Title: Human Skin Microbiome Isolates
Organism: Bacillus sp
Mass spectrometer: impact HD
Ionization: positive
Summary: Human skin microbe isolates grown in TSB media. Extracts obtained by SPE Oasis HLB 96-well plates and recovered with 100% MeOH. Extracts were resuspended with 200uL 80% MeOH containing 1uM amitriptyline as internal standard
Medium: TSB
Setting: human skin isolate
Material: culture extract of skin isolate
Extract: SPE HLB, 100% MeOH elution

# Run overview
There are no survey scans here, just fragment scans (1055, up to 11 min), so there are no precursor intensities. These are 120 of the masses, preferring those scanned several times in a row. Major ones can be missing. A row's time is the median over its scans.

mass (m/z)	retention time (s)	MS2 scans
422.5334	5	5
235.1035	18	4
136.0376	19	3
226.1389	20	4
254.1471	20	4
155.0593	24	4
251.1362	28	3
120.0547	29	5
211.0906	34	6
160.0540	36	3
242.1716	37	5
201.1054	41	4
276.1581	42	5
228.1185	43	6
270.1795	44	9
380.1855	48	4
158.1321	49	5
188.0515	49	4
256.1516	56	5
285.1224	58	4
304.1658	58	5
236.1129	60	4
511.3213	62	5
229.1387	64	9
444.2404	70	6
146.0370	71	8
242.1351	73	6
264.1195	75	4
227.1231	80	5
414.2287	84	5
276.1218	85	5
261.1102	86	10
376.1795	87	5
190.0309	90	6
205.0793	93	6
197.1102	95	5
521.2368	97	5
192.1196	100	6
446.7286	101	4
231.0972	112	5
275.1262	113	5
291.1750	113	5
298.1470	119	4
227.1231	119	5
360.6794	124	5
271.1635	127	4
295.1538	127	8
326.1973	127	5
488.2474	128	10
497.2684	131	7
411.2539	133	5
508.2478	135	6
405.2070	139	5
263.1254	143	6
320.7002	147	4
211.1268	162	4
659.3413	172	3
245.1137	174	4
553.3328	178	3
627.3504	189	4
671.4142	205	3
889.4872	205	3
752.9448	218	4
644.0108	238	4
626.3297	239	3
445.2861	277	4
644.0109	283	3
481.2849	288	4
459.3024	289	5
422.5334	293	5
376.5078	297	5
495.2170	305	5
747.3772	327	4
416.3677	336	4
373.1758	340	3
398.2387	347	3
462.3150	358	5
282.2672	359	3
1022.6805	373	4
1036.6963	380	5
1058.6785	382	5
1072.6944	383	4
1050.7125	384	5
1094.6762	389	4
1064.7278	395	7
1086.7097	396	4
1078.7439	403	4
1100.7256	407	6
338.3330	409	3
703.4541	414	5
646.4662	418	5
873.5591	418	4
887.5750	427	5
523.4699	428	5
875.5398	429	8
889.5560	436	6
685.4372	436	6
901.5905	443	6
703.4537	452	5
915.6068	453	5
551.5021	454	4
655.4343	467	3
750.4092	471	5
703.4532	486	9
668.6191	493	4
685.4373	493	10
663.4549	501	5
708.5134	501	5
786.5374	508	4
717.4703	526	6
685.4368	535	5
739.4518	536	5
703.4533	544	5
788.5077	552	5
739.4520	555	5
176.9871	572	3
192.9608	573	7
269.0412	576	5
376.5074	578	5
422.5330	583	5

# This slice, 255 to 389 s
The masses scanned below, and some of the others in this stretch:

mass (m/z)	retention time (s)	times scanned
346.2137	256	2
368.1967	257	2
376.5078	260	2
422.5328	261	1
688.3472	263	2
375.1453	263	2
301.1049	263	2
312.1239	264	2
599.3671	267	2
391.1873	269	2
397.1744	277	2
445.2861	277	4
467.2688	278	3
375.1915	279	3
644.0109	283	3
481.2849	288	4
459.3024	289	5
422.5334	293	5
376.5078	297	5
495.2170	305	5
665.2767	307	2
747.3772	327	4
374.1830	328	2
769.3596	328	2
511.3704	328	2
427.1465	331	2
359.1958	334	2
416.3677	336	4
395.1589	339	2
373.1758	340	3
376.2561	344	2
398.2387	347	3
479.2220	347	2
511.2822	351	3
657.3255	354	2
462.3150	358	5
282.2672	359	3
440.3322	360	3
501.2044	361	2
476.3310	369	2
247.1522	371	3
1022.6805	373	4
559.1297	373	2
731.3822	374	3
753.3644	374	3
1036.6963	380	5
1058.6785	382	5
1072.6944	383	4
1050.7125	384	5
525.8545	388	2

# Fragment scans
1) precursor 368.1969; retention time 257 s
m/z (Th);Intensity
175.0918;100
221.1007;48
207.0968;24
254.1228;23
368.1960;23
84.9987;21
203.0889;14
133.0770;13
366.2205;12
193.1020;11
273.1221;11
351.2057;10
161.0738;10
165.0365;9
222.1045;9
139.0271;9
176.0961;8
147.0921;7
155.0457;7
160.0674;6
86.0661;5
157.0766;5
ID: Fragments with one fitting formula: 155.0457 C6H7N2O3+, 147.0921 C9H11N2+.

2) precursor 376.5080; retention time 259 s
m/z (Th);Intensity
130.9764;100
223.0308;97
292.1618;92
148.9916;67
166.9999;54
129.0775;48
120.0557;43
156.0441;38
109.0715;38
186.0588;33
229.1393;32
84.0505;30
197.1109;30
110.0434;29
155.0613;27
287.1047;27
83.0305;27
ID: Likely inorganic or metal-containing ion. This scan alone may not settle the call.

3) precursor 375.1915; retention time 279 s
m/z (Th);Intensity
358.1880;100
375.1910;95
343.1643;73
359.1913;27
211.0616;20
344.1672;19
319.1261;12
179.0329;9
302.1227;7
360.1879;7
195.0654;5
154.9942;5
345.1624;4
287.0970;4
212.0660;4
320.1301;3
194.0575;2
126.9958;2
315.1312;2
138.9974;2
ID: Ion formula probably C20H27N2O5+. This ion alone may not settle the call.
Assigned peaks:
  375.1910 C20H27N2O5+ precursor
  358.1880 C20H26N2O4+•
  343.1643 C19H23N2O4+ (CH4O lost)
  195.0654 C10H11O4+
  179.0329 C9H7O4+

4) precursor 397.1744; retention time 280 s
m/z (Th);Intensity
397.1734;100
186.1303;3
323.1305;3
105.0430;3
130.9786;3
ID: Ion formula probably C20H26N2NaO5+. This scan alone may not settle the call.

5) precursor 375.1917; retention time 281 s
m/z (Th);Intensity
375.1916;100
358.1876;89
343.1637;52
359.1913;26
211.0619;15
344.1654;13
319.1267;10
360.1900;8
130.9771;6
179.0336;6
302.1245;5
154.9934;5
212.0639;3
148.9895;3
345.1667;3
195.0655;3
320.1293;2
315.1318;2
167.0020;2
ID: Ion formula probably C20H27N2O5+. This ion alone may not settle the call.
Assigned peaks:
  375.1916 C20H27N2O5+ precursor
  358.1876 C20H26N2O4+•
  211.0619 C13H9NO2+•
  179.0336 C9H7O4+

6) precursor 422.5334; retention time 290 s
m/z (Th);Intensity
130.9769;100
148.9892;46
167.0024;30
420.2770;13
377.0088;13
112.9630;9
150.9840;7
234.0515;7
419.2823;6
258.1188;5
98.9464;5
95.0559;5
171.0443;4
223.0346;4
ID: Likely inorganic or metal-containing ion.

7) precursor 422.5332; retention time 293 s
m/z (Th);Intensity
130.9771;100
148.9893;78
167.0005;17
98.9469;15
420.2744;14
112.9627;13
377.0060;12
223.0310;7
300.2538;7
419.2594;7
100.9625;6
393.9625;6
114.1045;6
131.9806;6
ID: Likely inorganic or metal-containing ion.

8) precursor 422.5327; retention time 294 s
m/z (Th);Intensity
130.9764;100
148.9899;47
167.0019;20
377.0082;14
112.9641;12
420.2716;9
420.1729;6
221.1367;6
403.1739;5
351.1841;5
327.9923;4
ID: Likely inorganic or metal-containing ion.

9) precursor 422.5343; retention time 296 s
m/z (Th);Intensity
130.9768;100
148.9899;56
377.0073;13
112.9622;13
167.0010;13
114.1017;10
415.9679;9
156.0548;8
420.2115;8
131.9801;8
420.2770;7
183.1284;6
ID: Likely inorganic or metal-containing ion.

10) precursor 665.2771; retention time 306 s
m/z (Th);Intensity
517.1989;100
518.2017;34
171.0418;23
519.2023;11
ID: Unknown.

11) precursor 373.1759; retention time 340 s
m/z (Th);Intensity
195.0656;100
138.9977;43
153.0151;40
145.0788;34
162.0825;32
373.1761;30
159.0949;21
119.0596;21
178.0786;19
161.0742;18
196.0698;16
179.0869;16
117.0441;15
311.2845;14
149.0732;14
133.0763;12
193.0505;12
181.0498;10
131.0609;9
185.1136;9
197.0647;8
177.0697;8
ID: Ion formula probably C20H25N2O5+. This ion alone may not settle the call.

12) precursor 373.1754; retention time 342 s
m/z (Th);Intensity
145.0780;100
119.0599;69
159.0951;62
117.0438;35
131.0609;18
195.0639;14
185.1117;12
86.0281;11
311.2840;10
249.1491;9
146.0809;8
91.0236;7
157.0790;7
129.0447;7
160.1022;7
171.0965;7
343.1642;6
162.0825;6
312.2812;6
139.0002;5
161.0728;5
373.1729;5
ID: Ion formula probably C20H25N2O5+. This ion alone may not settle the call. Much of the strong signal is not assigned to this ion.

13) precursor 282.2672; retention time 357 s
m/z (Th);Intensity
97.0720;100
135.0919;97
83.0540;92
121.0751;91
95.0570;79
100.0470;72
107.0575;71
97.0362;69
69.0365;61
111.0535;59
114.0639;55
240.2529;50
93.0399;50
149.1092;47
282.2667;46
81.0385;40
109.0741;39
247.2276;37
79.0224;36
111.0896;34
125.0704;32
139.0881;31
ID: Unassigned.

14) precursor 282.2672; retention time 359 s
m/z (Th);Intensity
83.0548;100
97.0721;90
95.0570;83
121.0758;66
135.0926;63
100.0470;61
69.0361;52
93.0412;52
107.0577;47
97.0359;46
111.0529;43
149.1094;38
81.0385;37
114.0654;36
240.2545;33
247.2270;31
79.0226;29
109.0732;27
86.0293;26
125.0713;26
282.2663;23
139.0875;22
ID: Unassigned.

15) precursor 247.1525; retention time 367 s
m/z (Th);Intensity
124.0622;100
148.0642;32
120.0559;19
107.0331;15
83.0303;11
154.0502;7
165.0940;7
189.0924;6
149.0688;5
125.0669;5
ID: Unassigned.

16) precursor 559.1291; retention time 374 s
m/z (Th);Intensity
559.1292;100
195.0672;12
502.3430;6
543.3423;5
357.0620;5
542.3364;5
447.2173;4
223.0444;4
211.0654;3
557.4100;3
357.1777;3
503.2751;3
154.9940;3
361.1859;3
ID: Ion formula probably C26H25ClN6NaO3S+. This scan alone may not settle the call.

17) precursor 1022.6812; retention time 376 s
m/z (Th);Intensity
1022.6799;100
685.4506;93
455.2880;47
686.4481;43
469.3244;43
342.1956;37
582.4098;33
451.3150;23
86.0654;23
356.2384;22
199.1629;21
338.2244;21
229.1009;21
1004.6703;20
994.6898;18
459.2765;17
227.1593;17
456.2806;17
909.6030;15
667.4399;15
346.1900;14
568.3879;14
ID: Mass differences fit H2O to 1004.6703. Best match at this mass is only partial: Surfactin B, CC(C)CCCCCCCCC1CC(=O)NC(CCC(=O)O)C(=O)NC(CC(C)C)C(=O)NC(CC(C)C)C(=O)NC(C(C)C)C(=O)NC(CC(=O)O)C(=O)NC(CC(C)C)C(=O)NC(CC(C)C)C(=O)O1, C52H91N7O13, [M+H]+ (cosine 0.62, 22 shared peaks). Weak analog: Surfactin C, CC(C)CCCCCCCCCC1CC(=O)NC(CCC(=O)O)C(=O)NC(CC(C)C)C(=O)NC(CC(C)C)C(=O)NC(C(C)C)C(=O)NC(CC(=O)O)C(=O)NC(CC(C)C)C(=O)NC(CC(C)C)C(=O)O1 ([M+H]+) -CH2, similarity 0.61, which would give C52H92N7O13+.

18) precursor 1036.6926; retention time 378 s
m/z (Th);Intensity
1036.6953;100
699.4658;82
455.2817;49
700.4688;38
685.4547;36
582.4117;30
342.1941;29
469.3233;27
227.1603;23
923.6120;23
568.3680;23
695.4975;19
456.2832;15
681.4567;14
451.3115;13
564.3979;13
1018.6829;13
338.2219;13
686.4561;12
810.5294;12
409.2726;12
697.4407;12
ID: Ion formula probably C53H94N7O13+. This ion alone may not settle the call.
Assigned peaks:
  1036.6953 C53H94N7O13+ precursor
  1018.6829 C53H92N7O12+ (H2O lost)
  923.6120 C52H83N4O10+
  685.4547 C38H61N4O7+
  469.3233 C20H45N4O8+
  342.1941 C20H26N2O3+•
  338.2219 C21H28N3O+

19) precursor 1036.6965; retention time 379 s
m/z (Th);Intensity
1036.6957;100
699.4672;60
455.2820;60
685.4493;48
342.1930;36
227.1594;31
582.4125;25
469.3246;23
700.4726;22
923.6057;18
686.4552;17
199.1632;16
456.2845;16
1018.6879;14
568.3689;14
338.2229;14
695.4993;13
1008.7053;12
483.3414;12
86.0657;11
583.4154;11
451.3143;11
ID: Ion formula probably C53H94N7O13+. This ion alone may not settle the call.
Assigned peaks:
  1036.6957 C53H94N7O13+ precursor
  923.6057 C47H83N6O12+
  695.4993 C42H67N2O6+
  342.1930 C18H24N5O2+
  338.2229 C21H28N3O+

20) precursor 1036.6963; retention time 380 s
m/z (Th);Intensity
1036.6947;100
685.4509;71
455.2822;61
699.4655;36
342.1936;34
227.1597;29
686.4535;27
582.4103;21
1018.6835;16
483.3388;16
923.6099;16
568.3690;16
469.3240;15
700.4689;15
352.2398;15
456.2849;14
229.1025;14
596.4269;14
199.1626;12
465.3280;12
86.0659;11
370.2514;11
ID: Ion formula probably C53H94N7O13+. This ion alone may not settle the call.
Assigned peaks:
  1036.6947 C53H94N7O13+ precursor
  923.6099 C52H83N4O10+
  582.4103 C31H56N3O7+
  483.3388 C21H47N4O8+
  469.3240 C20H45N4O8+
  455.2822 C17H39N6O8+
  370.2514 C24H34O3+•
  352.2398 C24H32O2+•
  229.1025 C6H17N2O7+

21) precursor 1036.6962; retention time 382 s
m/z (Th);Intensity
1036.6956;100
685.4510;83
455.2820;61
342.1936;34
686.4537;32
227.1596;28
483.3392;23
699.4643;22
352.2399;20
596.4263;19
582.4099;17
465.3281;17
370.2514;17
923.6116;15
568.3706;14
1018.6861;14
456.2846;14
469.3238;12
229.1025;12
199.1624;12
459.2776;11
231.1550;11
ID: Ion formula probably C53H94N7O13+. This ion alone may not settle the call.
Assigned peaks:
  1036.6956 C53H94N7O13+ precursor
  923.6116 C52H83N4O10+
  483.3392 C21H47N4O8+
  469.3238 C20H45N4O8+
  465.3281 C21H45N4O7+
  459.2776 C16H39N6O9+
  370.2514 C24H34O3+•
  352.2399 C24H32O2+•
  229.1025 C6H17N2O7+

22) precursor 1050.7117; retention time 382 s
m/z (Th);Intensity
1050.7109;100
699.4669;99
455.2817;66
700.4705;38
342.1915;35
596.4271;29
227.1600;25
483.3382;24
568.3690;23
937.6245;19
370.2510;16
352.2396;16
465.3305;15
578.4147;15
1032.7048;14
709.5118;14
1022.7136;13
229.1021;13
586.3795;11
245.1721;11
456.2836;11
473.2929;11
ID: Formula C54H95N7O13 ([M+H]+), rings plus double bonds: 11. No structure assigned.
Assigned peaks:
  1050.7109 C54H96N7O13+ precursor
  1022.7136 C53H96N7O12+ (CO lost)
  473.2929 C17H41N6O9+
  370.2510 C24H34O3+•
  245.1721 C9H21N6O2+

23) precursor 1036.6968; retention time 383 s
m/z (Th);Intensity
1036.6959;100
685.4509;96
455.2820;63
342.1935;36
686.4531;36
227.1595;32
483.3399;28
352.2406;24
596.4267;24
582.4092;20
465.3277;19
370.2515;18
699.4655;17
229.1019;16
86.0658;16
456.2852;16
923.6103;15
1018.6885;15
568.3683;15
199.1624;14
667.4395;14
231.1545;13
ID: Ion formula probably C53H94N7O13+. This ion alone may not settle the call.
Assigned peaks:
  1036.6959 C53H94N7O13+ precursor
  923.6103 C52H83N4O10+
  483.3399 C21H47N4O8+
  370.2515 C24H34O3+•
  352.2406 C24H32O2+•

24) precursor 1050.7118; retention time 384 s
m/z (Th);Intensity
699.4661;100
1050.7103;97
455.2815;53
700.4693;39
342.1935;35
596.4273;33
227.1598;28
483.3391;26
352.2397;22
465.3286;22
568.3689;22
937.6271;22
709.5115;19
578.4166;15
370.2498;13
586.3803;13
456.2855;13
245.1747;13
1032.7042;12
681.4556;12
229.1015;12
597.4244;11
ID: Level 4: C54H95N7O13 | [M+H]+.
Assigned peaks:
  1050.7103 C54H96N7O13+ precursor
  937.6271 C53H85N4O10+
  483.3391 C21H47N4O8+
  465.3286 C21H45N4O7+
  370.2498 C22H32N3O2+
  352.2397 C24H32O2+•
  245.1747 C13H25O4+
  229.1015 C18H13+

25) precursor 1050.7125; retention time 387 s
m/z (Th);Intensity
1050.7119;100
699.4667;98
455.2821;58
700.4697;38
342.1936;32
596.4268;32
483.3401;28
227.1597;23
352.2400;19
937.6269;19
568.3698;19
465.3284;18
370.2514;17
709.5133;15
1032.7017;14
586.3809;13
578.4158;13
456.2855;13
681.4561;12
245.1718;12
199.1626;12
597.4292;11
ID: Mass differences fit H2O to 1032.7017. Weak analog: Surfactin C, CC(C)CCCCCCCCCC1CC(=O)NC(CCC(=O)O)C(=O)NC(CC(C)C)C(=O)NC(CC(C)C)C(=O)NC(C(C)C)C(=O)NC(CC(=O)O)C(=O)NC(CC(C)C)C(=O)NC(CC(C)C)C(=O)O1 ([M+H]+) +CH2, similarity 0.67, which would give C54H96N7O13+.

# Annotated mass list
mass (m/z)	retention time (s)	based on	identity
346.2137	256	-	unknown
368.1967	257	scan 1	unknown
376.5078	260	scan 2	probably an inorganic or metal-containing ion
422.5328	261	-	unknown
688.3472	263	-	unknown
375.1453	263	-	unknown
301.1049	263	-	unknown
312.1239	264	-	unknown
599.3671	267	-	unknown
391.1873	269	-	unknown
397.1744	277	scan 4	tentatively C20H26N2NaO5+
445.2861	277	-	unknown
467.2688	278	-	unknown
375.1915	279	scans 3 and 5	tentatively C20H27N2O5+
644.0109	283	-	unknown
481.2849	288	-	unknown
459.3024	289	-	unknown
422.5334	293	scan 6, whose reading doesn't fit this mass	unknown
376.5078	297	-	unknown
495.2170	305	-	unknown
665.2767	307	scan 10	unknown
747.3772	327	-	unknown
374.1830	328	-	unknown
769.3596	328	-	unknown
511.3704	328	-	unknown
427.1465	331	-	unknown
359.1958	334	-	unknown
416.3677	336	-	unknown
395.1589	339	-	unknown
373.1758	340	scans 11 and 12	tentatively C20H25N2O5+
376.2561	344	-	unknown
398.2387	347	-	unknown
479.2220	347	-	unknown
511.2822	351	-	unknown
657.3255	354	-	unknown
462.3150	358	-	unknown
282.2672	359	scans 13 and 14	unknown
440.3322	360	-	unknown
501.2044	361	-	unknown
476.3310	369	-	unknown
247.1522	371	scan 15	unknown
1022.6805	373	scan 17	unknown
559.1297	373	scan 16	tentatively C26H25ClN6NaO3S+
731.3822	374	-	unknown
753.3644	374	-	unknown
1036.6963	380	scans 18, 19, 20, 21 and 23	tentatively C53H94N7O13+
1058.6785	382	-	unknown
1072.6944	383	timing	probably [M+Na]+ of the molecule that gives 1050.7125 (C54H95N7O13)
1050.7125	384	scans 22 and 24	probably C54H95N7O13 [M+H]+
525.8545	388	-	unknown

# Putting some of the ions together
- At 384 s, 2 masses probably come from one molecule, C54H95N7O13: 1050.7125 [M+H]+ and 1072.6944 [M+Na]+.